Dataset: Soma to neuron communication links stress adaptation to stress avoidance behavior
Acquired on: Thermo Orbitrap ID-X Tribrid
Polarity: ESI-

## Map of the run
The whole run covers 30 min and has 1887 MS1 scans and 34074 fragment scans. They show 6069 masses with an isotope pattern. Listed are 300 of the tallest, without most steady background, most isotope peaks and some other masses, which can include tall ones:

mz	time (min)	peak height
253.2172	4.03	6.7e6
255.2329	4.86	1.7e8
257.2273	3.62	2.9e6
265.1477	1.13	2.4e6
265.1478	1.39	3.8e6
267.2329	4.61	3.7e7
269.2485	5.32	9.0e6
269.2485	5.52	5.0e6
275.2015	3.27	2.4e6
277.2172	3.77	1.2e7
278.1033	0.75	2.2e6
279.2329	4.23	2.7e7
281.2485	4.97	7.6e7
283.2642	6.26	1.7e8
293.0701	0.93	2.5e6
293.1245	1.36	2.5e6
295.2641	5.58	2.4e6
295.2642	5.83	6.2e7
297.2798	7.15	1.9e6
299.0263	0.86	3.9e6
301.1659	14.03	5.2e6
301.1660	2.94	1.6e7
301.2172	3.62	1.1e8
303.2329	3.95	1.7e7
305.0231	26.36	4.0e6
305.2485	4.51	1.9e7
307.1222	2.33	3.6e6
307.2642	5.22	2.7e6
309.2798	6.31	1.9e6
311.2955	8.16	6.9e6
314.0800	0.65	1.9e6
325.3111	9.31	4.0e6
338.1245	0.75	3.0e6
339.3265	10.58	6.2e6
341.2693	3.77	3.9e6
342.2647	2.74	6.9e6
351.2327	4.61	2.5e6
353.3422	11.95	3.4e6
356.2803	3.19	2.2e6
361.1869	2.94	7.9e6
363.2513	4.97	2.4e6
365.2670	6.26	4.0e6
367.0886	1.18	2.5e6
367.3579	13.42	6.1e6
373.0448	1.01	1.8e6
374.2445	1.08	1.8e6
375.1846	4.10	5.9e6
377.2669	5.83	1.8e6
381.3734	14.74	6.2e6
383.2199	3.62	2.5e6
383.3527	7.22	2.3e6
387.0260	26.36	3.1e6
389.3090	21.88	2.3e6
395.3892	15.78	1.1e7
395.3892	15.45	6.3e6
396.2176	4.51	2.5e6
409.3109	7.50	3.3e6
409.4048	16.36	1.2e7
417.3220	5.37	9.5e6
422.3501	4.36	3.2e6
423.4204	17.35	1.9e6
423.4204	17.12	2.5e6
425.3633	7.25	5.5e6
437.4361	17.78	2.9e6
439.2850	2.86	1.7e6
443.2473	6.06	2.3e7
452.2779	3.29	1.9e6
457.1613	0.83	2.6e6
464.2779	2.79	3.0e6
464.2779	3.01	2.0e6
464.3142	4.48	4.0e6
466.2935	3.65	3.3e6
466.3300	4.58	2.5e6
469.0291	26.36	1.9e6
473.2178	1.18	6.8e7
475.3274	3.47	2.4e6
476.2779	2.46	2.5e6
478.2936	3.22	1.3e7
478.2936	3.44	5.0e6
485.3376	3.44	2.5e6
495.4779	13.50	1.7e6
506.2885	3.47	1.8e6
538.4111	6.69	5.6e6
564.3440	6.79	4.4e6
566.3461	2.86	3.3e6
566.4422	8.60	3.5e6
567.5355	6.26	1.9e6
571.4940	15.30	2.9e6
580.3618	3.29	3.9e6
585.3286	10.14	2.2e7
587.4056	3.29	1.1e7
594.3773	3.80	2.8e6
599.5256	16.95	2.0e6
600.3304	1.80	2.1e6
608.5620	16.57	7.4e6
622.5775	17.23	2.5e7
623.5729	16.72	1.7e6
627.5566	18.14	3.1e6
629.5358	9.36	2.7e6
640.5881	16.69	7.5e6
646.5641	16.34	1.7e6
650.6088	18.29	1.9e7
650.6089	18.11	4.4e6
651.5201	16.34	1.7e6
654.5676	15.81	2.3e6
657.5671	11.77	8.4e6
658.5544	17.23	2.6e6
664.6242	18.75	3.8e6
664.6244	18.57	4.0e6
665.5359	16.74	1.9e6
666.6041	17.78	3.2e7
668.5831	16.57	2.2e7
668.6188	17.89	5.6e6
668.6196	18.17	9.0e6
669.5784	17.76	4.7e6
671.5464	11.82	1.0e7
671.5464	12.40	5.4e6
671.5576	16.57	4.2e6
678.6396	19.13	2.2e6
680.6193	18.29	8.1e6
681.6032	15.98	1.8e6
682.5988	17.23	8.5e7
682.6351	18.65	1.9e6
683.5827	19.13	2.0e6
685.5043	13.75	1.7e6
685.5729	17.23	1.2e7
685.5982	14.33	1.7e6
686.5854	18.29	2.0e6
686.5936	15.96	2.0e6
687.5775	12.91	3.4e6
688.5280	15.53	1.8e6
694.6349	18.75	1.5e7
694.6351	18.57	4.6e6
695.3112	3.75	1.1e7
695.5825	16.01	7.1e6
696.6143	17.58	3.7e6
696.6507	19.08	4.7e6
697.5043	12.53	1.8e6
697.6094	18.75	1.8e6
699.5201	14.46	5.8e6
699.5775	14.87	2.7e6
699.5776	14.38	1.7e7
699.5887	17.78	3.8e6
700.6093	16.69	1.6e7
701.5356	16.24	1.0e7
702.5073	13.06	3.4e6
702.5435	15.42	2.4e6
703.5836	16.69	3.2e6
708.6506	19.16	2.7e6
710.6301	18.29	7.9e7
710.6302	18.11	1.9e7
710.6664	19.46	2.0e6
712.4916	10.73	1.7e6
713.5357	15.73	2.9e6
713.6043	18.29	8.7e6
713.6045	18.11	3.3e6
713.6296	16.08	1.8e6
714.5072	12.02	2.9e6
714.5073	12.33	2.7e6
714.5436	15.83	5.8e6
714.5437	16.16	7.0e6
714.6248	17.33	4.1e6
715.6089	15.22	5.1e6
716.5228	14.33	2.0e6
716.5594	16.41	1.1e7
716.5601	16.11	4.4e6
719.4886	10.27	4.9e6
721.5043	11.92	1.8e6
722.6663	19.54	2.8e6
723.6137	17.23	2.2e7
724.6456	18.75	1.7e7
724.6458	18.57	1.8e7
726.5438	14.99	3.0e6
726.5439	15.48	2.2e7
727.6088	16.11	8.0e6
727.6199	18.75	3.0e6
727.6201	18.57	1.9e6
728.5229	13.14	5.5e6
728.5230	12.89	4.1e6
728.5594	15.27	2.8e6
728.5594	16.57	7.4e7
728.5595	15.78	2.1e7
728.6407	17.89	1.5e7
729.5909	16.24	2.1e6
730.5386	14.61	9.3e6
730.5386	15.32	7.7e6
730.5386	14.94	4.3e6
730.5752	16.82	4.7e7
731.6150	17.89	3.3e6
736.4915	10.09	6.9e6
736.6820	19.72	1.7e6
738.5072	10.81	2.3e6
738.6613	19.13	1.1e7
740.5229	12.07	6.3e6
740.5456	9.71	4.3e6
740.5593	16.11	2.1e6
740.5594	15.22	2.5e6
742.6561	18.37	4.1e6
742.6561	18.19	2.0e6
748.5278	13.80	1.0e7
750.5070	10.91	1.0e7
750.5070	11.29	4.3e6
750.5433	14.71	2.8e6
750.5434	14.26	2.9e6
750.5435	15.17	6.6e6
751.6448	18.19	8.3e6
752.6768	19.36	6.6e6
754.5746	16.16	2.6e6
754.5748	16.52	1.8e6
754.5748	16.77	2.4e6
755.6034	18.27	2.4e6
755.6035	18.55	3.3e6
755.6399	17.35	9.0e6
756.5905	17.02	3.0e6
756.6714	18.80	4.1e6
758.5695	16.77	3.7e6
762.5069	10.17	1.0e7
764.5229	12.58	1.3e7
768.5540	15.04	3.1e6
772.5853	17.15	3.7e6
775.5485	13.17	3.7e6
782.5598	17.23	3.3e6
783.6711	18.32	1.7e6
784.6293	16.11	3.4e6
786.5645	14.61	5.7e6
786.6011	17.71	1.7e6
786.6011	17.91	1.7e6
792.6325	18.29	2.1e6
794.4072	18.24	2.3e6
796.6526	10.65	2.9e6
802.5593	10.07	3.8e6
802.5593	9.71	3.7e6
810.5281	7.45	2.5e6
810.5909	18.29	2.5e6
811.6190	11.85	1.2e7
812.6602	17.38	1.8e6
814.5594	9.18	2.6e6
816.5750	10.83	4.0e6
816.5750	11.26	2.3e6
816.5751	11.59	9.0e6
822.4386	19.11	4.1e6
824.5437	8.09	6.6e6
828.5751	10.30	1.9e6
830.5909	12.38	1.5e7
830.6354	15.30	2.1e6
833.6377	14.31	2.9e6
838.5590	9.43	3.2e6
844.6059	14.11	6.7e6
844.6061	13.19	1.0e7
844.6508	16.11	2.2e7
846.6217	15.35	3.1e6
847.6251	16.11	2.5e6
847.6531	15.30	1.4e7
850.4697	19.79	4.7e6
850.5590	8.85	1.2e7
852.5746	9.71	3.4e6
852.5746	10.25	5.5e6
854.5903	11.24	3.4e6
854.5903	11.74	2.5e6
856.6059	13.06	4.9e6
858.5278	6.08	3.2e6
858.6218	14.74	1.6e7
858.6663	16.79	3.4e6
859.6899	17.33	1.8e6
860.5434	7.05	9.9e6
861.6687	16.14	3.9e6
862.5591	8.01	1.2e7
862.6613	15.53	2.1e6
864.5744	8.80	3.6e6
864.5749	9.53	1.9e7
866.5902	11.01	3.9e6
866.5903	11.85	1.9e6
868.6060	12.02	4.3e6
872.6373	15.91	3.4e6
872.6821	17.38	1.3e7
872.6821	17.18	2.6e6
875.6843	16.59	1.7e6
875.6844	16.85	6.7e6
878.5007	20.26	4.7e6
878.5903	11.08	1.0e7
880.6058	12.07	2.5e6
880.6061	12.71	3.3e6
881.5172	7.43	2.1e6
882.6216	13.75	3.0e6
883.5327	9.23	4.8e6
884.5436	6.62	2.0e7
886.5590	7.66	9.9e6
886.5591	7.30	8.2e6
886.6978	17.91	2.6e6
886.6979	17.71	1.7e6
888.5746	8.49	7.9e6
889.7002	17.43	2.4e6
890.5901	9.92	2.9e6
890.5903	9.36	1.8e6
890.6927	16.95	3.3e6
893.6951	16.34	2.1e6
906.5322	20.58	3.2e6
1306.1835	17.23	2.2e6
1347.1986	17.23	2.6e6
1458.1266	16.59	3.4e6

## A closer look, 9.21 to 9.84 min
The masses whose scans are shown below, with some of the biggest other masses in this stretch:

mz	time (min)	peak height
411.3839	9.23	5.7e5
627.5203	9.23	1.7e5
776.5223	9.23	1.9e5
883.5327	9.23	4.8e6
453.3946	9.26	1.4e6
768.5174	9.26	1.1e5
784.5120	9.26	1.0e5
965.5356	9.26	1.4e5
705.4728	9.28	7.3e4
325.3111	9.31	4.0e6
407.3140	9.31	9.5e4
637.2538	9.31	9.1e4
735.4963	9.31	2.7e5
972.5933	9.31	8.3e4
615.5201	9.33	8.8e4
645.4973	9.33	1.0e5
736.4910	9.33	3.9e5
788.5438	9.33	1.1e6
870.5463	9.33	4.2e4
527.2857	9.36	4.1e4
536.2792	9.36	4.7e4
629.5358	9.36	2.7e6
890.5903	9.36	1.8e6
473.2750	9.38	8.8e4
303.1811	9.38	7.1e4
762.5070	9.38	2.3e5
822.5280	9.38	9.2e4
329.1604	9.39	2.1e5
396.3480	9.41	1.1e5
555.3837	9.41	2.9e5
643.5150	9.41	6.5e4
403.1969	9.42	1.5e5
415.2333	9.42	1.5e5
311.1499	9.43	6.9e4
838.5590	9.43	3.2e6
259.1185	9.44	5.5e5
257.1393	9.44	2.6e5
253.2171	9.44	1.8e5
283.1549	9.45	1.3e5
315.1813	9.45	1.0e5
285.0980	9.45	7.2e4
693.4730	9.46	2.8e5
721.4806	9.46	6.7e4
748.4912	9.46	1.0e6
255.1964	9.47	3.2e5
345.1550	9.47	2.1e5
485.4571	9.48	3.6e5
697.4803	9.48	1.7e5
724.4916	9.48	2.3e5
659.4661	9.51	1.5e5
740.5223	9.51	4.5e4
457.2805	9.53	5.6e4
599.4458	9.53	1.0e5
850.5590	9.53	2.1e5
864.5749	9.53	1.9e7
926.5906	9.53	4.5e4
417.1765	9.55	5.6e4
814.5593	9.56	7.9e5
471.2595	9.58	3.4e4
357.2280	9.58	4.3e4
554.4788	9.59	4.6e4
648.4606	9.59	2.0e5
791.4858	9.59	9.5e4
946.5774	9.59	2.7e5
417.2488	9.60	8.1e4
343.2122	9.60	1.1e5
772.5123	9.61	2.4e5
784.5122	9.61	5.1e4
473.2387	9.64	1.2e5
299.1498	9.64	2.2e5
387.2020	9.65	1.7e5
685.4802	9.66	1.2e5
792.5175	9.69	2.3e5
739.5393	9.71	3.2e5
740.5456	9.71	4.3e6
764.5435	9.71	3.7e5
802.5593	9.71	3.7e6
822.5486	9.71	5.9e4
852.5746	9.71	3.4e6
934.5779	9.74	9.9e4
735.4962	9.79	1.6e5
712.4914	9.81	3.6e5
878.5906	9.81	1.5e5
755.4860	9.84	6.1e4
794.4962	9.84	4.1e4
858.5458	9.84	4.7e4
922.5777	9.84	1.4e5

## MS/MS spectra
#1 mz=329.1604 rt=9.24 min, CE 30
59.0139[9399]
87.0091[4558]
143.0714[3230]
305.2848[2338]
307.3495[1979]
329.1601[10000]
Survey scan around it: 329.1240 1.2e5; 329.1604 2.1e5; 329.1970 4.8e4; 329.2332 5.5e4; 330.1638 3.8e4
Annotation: Tentative composition C16H25O7-. Confidence 0.85. The spectrum may be mixed.
Peak assignments: 329.1601 C16H25O7- precursor; 143.0714 C7H11O3-; 87.0091 C3H3O3-; 59.0139 C2H3O2-

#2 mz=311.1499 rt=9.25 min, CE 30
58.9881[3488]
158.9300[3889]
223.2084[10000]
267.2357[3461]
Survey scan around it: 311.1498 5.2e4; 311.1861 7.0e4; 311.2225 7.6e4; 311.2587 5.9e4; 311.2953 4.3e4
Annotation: Tentative composition C16H23O6-. Another ion of the same compound would help confirm this. The spectrum may be mixed.

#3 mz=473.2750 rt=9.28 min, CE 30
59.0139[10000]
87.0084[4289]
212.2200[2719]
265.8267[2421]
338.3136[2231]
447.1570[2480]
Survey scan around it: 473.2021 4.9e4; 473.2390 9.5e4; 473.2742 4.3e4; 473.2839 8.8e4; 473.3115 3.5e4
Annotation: Formula candidates: C24H41O9-, score 0.52. If C24H41O9-: peaks explained: 87.0084 C3H3O3-, 59.0139 C2H3O2-. The spectrum may be mixed.

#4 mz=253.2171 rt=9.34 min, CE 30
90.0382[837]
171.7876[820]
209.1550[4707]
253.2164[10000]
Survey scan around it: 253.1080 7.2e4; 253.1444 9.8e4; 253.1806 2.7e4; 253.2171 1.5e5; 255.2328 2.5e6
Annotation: Composition C16H29O2-; not identified further. Possibly formed in the source. Confidence 1.00.
Peak assignments: 253.2164 C16H29O2- precursor; 209.1550 C13H21O2- (loss of C3H8)

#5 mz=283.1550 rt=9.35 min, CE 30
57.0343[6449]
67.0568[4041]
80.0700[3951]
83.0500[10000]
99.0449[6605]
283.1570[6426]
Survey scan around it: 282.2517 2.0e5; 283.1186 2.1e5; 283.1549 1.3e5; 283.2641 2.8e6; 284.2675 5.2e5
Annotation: Composition C15H23O5-; not identified further. Confidence 0.92.
Peak assignments: 283.1570 C15H23O5- precursor; 99.0449 C5H7O2-; 83.0500 C5H7O-; 57.0343 C3H5O-

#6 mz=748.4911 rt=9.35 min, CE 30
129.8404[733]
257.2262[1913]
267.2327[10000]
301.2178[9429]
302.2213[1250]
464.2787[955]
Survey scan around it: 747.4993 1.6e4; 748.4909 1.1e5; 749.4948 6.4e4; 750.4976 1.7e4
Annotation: Ion C42H71NO8P-, likely [M-H]- of C42H72NO8P; structure open. Confidence 1.00. Likely class: Glycerophospholipids.
Peak assignments: 464.2787 C22H43NO7P-; 301.2178 C20H29O2-; 267.2327 C17H31O2-

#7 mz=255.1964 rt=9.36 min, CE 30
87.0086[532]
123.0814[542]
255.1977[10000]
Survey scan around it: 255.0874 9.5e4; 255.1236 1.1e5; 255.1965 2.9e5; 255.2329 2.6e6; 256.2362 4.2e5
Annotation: Composition C15H27O3-; not identified further. Confidence 0.97.
Peak assignments: 255.1977 C15H27O3- precursor; 123.0814 C8H11O-; 87.0086 C3H3O3-

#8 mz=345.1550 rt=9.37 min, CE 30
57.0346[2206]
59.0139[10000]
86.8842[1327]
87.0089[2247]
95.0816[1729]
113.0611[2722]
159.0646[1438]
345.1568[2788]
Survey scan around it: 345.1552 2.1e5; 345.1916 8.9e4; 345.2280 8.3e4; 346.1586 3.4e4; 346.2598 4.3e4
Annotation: Composition C16H25O8-; not identified further. Confidence 0.97.
Peak assignments: 345.1568 C16H25O8- precursor; 113.0611 C6H9O2-; 87.0089 C3H3O3-; 59.0139 C2H3O2-; 57.0346 C3H5O-

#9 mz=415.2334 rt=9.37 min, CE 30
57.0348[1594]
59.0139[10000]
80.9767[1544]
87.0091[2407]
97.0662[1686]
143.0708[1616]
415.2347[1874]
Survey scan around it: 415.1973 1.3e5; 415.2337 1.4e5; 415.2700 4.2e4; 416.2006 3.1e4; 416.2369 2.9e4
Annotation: Composition C21H35O8-; not identified further. Confidence 0.98.
Peak assignments: 415.2347 C21H35O8- precursor; 143.0708 C7H11O3-; 97.0662 C6H9O-; 87.0091 C3H3O3-; 59.0139 C2H3O2-; 57.0348 C3H5O-

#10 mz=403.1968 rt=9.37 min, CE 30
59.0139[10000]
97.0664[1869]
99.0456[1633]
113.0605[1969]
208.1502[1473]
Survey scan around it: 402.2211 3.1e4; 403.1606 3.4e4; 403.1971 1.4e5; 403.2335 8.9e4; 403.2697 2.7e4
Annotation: Composition C19H31O9-; not identified further. Confidence 0.99.
Peak assignments: 113.0605 C6H9O2-; 99.0456 C5H7O2-; 97.0664 C6H9O-; 59.0139 C2H3O2-

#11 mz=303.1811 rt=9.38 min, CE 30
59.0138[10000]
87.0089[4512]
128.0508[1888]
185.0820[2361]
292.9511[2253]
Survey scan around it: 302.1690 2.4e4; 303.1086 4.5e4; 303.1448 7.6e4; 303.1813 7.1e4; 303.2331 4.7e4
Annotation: Composition C15H27O6-; not identified further. Confidence 0.94.
Peak assignments: 185.0820 C9H13O4-; 87.0089 C3H3O3-; 59.0138 C2H3O2-

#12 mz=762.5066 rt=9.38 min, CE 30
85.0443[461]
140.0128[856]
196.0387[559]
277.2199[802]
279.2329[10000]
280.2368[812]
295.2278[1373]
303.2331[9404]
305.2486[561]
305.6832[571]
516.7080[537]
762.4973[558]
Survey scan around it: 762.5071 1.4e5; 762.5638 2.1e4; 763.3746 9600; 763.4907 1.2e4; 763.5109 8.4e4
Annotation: [M-H]- of PE 18:2_20:4, C43H74NO8P (rule-based lipid annotation). Double-bond positions are not determined.
Peak assignments: 305.2486 C20H33O2-; 303.2331 C20H31O2-; 295.2278 C18H31O3-; 279.2329 C18H31O2-; 196.0387 C5H11NO5P-; 140.0128 C2H7NO4P-

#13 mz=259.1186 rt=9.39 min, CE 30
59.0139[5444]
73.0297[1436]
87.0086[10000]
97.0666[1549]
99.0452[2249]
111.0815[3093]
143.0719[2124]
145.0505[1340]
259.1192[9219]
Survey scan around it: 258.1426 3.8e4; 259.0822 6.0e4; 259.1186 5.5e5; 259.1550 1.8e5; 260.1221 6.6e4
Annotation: Tentative composition C12H19O6-. Confidence 0.82.
Peak assignments: 259.1192 C12H19O6- precursor; 145.0505 C6H9O4-; 143.0719 C7H11O3-; 111.0815 C7H11O-; 99.0452 C5H7O2-; 97.0666 C6H9O-; 87.0086 C3H3O3-; 73.0297 C3H5O2-; 59.0139 C2H3O2-

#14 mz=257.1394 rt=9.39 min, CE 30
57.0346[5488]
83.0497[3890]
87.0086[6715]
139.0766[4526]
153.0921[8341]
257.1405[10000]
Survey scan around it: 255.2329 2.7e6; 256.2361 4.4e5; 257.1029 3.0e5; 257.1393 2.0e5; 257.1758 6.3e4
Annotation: Composition C13H21O5-; not identified further. Confidence 0.98.
Peak assignments: 257.1405 C13H21O5- precursor; 153.0921 C9H13O2-; 139.0766 C8H11O2-; 87.0086 C3H3O3-; 83.0497 C5H7O-; 57.0346 C3H5O-

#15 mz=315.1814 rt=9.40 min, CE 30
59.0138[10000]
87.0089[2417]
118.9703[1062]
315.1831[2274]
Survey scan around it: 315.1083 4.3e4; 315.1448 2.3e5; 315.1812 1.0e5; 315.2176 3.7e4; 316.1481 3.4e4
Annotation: Composition C16H27O6-; not identified further. Confidence 0.99.
Peak assignments: 315.1831 C16H27O6- precursor; 87.0089 C3H3O3-; 59.0138 C2H3O2-

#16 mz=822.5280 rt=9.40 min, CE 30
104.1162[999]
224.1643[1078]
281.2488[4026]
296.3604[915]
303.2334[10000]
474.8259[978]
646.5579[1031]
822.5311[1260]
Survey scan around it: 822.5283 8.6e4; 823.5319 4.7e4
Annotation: Tentative composition C45H77NO10P-. Confidence 0.73. Likely class: Glycerophospholipids.
Peak assignments: 822.5311 C45H77NO10P- precursor; 646.5579 C44H72NO2-; 303.2334 C20H31O2-; 281.2488 C18H33O2-

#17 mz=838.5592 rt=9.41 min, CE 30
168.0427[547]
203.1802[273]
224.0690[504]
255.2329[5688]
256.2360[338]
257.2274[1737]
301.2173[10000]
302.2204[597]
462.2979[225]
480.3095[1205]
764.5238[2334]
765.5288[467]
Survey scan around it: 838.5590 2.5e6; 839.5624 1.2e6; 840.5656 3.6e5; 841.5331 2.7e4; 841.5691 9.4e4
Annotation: Fragments are those of a phosphatidylcholine. Mass fits PC 16:0_20:5, C44H78NO8P, as [M+CH3COO]-.
Peak assignments: 764.5238 C43H75NO8P- (loss of C3H6O2); 480.3095 C23H47NO7P-; 301.2173 C20H29O2-; 257.2274 C19H29-; 255.2329 C16H31O2-; 224.0690 C7H15NO5P-; 168.0427 C4H11NO4P-

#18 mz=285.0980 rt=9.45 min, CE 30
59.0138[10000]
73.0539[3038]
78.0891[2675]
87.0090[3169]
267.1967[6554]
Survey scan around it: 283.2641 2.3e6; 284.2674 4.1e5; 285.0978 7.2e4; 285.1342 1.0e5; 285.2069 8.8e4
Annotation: Tentative composition C13H17O7-. Confidence 0.54. The spectrum may be mixed.
Peak assignments: 87.0090 C3H3O3-; 59.0138 C2H3O2-

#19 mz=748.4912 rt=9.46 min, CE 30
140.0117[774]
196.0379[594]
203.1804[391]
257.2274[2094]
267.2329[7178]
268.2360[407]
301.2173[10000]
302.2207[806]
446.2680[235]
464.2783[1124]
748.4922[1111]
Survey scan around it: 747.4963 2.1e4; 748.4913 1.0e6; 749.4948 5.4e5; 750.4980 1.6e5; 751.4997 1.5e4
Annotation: Fragments are those of a phosphatidylethanolamine. Mass fits PE 17:1_20:5, C42H72NO8P, as [M-H]-.
Peak assignments: 748.4922 C42H71NO8P- precursor; 464.2783 C22H43NO7P-; 301.2173 C20H29O2-; 267.2329 C17H31O2-; 257.2274 C19H29-; 196.0379 C5H11NO5P-; 140.0117 C2H7NO4P-

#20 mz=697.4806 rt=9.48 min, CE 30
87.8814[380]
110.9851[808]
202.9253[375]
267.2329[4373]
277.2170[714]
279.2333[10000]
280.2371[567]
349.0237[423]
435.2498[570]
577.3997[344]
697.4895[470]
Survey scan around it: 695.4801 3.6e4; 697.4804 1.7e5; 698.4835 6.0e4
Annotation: Ion C39H70O8P-, likely [M-H]- of C39H71O8P; structure open. Confidence 0.98. Likely class: Glycerophospholipids.
Peak assignments: 697.4895 C39H70O8P- precursor; 279.2333 C18H31O2-; 277.2170 C18H29O2-; 267.2329 C17H31O2-; 110.9851 CH4O4P-
Possible structures for C39H71O8P [M-H]- (probability): CCCCCC=CCC=CCCCCCCCC(=O)OC(COC(=O)CCCCCCCC=CCCCCCCC)COP(=O)(O)OC: 0.44; CCC=CCC=CCC=CCCCCCCCCCC(=O)OC(COC(=O)CCCCCCCCCCCCCC)COP(=O)(O)OC: 0.07; CCCCC=CCC=CCCCCCCCC(=O)OC(COC(=O)CCCCCCCC=CCCCCCCCC)COP(=O)(O)OC: 0.04; not listed: 0.45

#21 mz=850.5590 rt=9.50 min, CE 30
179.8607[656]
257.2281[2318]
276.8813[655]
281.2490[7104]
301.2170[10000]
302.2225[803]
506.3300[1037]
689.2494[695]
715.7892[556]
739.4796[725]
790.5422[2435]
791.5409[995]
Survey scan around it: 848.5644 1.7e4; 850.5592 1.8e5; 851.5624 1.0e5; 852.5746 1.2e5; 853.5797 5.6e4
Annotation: PC 18:1_20:5, C46H80NO8P, [M+HCOO]-; phosphatidylcholine by its class-specific fragments.
Peak assignments: 301.2170 C20H29O2-; 281.2490 C18H33O2-; 257.2281 C19H29-

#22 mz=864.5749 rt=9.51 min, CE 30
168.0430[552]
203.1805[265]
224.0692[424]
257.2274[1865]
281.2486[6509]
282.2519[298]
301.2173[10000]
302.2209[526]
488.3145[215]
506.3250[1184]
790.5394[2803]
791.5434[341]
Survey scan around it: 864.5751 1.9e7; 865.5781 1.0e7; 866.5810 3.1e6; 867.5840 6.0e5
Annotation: The fragments point to phosphatidylcholine: PC 18:1_20:5, C46H80NO8P, [M+CH3COO]-.
Peak assignments: 790.5394 C45H77NO8P- (loss of C3H6O2); 506.3250 C25H49NO7P-; 301.2173 C20H29O2-; 281.2486 C18H33O2-; 257.2274 C19H29-; 224.0692 C7H15NO5P-; 168.0430 C4H11NO4P-

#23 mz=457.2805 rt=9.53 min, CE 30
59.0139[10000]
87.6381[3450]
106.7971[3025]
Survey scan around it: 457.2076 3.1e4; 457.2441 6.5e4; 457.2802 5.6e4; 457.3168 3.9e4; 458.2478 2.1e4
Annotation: Composition C24H41O8-; not identified further. This scan alone may not settle the call. Confidence 0.93. The spectrum may be mixed.
Peak assignments: 59.0139 C2H3O2-

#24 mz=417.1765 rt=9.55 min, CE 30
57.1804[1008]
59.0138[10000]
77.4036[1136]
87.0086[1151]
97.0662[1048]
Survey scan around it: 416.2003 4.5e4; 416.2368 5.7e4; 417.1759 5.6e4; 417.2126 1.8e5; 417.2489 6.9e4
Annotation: Composition C19H29O10-; not identified further. This scan alone may not settle the call. Confidence 0.96. The spectrum may be mixed.
Peak assignments: 97.0662 C6H9O-; 87.0086 C3H3O3-; 59.0138 C2H3O2-

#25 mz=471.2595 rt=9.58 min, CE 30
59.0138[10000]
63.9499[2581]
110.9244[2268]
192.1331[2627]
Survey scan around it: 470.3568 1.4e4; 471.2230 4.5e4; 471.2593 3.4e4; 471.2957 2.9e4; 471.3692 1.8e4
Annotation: Tentative composition C24H39O9-. Another ion of the same compound would help confirm this. Confidence 0.75. The spectrum may be mixed.
Peak assignments: 59.0138 C2H3O2-

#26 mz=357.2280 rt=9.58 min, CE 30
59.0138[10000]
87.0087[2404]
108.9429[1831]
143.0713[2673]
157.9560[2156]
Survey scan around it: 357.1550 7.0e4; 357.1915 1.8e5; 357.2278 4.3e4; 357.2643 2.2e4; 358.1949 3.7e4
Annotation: Tentative composition C19H33O6-. Confidence 0.57. The spectrum may be mixed.
Peak assignments: 143.0713 C7H11O3-; 87.0087 C3H3O3-; 59.0138 C2H3O2-

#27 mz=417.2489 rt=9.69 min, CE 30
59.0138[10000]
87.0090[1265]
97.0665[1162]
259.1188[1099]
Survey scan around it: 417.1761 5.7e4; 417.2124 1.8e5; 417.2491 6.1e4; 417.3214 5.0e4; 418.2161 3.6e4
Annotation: Tentative composition C21H37O8-. Confidence 0.82. The spectrum may be mixed.
Peak assignments: 259.1188 C12H19O6-; 97.0665 C6H9O-; 87.0090 C3H3O3-; 59.0138 C2H3O2-

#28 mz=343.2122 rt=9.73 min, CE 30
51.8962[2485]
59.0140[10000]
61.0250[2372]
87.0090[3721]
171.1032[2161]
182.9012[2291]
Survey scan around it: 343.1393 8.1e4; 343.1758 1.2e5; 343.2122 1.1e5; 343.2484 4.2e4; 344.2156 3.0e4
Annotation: Tentative composition C18H31O6-. Confidence 0.90. The spectrum may be mixed.
Peak assignments: 171.1032 C9H15O3-; 87.0090 C3H3O3-; 59.0140 C2H3O2-

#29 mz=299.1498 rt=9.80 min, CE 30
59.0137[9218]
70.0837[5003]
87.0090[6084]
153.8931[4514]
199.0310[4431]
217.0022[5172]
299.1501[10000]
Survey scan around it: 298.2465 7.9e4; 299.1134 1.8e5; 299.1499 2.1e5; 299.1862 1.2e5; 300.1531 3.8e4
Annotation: Composition C15H23O6-; not identified further. This scan alone may not settle the call. The spectrum may be mixed.

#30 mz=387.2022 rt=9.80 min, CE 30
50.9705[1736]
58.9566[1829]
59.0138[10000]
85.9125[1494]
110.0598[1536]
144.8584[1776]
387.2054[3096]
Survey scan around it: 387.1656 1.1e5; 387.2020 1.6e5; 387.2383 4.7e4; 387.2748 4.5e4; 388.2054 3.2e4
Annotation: Composition C19H31O8-; not identified further. This scan alone may not settle the call. Confidence 0.97. The spectrum may be mixed.
Peak assignments: 387.2054 C19H31O8- precursor; 59.0138 C2H3O2-

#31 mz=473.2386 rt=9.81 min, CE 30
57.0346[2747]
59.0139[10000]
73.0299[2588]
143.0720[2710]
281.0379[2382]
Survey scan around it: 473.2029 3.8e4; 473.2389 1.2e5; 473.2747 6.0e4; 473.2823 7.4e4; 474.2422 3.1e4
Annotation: Tentative composition C23H37O10-. Confidence 0.74. The spectrum may be mixed.
Peak assignments: 143.0720 C7H11O3-; 73.0299 C3H5O2-; 59.0139 C2H3O2-; 57.0346 C3H5O-

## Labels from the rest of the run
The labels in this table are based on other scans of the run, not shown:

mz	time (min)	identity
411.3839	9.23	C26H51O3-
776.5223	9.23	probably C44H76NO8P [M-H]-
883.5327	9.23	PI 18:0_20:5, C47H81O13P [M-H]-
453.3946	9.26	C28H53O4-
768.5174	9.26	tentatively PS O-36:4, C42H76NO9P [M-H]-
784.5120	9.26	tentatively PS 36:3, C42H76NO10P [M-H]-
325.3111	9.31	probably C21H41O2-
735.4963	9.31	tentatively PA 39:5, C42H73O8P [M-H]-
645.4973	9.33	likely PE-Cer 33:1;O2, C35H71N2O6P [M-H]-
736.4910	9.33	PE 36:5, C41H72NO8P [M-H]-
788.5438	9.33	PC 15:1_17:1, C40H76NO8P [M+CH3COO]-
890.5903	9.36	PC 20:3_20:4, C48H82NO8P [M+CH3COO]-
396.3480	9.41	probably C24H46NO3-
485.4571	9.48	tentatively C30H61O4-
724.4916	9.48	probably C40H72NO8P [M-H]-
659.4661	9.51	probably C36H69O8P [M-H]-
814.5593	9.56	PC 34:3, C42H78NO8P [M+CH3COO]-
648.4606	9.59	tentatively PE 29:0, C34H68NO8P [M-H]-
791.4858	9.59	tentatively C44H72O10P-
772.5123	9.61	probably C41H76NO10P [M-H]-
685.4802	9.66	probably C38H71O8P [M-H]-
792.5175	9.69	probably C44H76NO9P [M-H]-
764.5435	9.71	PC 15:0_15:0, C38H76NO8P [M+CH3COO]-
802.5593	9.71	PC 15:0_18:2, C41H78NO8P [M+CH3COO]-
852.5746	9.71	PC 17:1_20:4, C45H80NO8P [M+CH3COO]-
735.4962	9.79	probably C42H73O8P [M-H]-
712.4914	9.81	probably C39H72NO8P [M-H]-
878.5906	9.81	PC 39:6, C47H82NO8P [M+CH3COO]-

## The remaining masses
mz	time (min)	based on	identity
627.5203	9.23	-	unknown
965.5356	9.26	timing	probably [M-H+CH3COONa]- of the molecule that gives 883.5327 (PI 18:0_20:5)
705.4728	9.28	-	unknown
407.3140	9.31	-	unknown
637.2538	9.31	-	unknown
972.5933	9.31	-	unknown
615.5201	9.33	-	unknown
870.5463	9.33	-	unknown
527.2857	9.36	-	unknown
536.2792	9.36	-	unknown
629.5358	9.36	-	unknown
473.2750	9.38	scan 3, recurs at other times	unknown (perhaps background, or a peak's tail)
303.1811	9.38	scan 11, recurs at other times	C15H27O6- (perhaps background, or a peak's tail)
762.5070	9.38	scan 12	PE 18:2_20:4, C43H74NO8P [M-H]-
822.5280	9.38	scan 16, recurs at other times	tentatively C45H77NO10P- (perhaps background, or a peak's tail)
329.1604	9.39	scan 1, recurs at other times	tentatively C16H25O7- (the spectrum may be mixed) (perhaps background, or a peak's tail)
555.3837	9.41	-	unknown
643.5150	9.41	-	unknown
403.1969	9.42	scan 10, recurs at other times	C19H31O9- (perhaps background, or a peak's tail)
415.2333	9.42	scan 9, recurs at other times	C21H35O8- (perhaps background, or a peak's tail)
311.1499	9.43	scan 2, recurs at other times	tentatively C16H23O6- (the spectrum may be mixed) (perhaps background, or a peak's tail)
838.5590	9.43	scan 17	PC 16:0_20:5, C44H78NO8P [M+CH3COO]-
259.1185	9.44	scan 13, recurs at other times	tentatively C12H19O6- (perhaps background, or a peak's tail)
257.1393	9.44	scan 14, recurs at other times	C13H21O5- (perhaps background, or a peak's tail)
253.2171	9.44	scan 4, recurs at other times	C16H29O2- (perhaps background, or a peak's tail)
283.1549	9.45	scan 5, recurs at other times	C15H23O5- (perhaps background, or a peak's tail)
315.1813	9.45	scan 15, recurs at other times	C16H27O6- (perhaps background, or a peak's tail)
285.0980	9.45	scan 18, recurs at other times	tentatively C13H17O7- (the spectrum may be mixed) (perhaps background, or a peak's tail)
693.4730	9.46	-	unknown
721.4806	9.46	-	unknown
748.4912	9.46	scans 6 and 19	PE 17:1_20:5, C42H72NO8P [M-H]-
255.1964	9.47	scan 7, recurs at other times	C15H27O3- (perhaps background, or a peak's tail)
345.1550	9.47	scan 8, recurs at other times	C16H25O8- (perhaps background, or a peak's tail)
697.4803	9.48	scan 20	probably C39H71O8P [M-H]-
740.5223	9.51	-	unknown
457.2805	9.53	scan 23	probably C24H41O8- (the spectrum may be mixed)
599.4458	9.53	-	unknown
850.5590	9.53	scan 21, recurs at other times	PC 18:1_20:5, C46H80NO8P [M+HCOO]- (perhaps background, or a peak's tail)
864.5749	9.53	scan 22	PC 18:1_20:5, C46H80NO8P [M+CH3COO]-
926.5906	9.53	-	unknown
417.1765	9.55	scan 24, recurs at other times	probably C19H29O10- (the spectrum may be mixed) (perhaps background, or a peak's tail)
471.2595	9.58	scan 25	tentatively C24H39O9- (the spectrum may be mixed)
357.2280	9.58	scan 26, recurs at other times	tentatively C19H33O6- (the spectrum may be mixed) (perhaps background, or a peak's tail)
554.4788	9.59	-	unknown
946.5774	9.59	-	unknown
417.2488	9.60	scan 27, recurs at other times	tentatively C21H37O8- (the spectrum may be mixed) (perhaps background, or a peak's tail)
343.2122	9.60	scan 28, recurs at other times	tentatively C18H31O6- (the spectrum may be mixed) (perhaps background, or a peak's tail)
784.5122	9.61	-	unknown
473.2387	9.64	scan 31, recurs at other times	tentatively C23H37O10- (the spectrum may be mixed) (perhaps background, or a peak's tail)
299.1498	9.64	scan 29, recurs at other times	probably C15H23O6- (the spectrum may be mixed) (perhaps background, or a peak's tail)
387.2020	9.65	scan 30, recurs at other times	probably C19H31O8- (the spectrum may be mixed) (perhaps background, or a peak's tail)
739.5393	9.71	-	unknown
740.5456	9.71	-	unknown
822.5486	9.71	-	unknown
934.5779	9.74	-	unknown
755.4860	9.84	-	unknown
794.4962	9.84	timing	probably [M-H+CH3COONa]- of the molecule that gives 712.4914 (C39H72NO8P)
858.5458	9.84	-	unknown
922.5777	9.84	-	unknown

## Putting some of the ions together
- At 9.23 min, 2 masses probably come from one molecule, PI 18:0_20:5 (C47H81O13P): 883.5327 [M-H]- and 965.5356 [M-H+CH3COONa]-.
- At 9.81 min, 2 masses probably come from one molecule, C39H72NO8P: 712.4914 [M-H]- and 794.4962 [M-H+CH3COONa]-.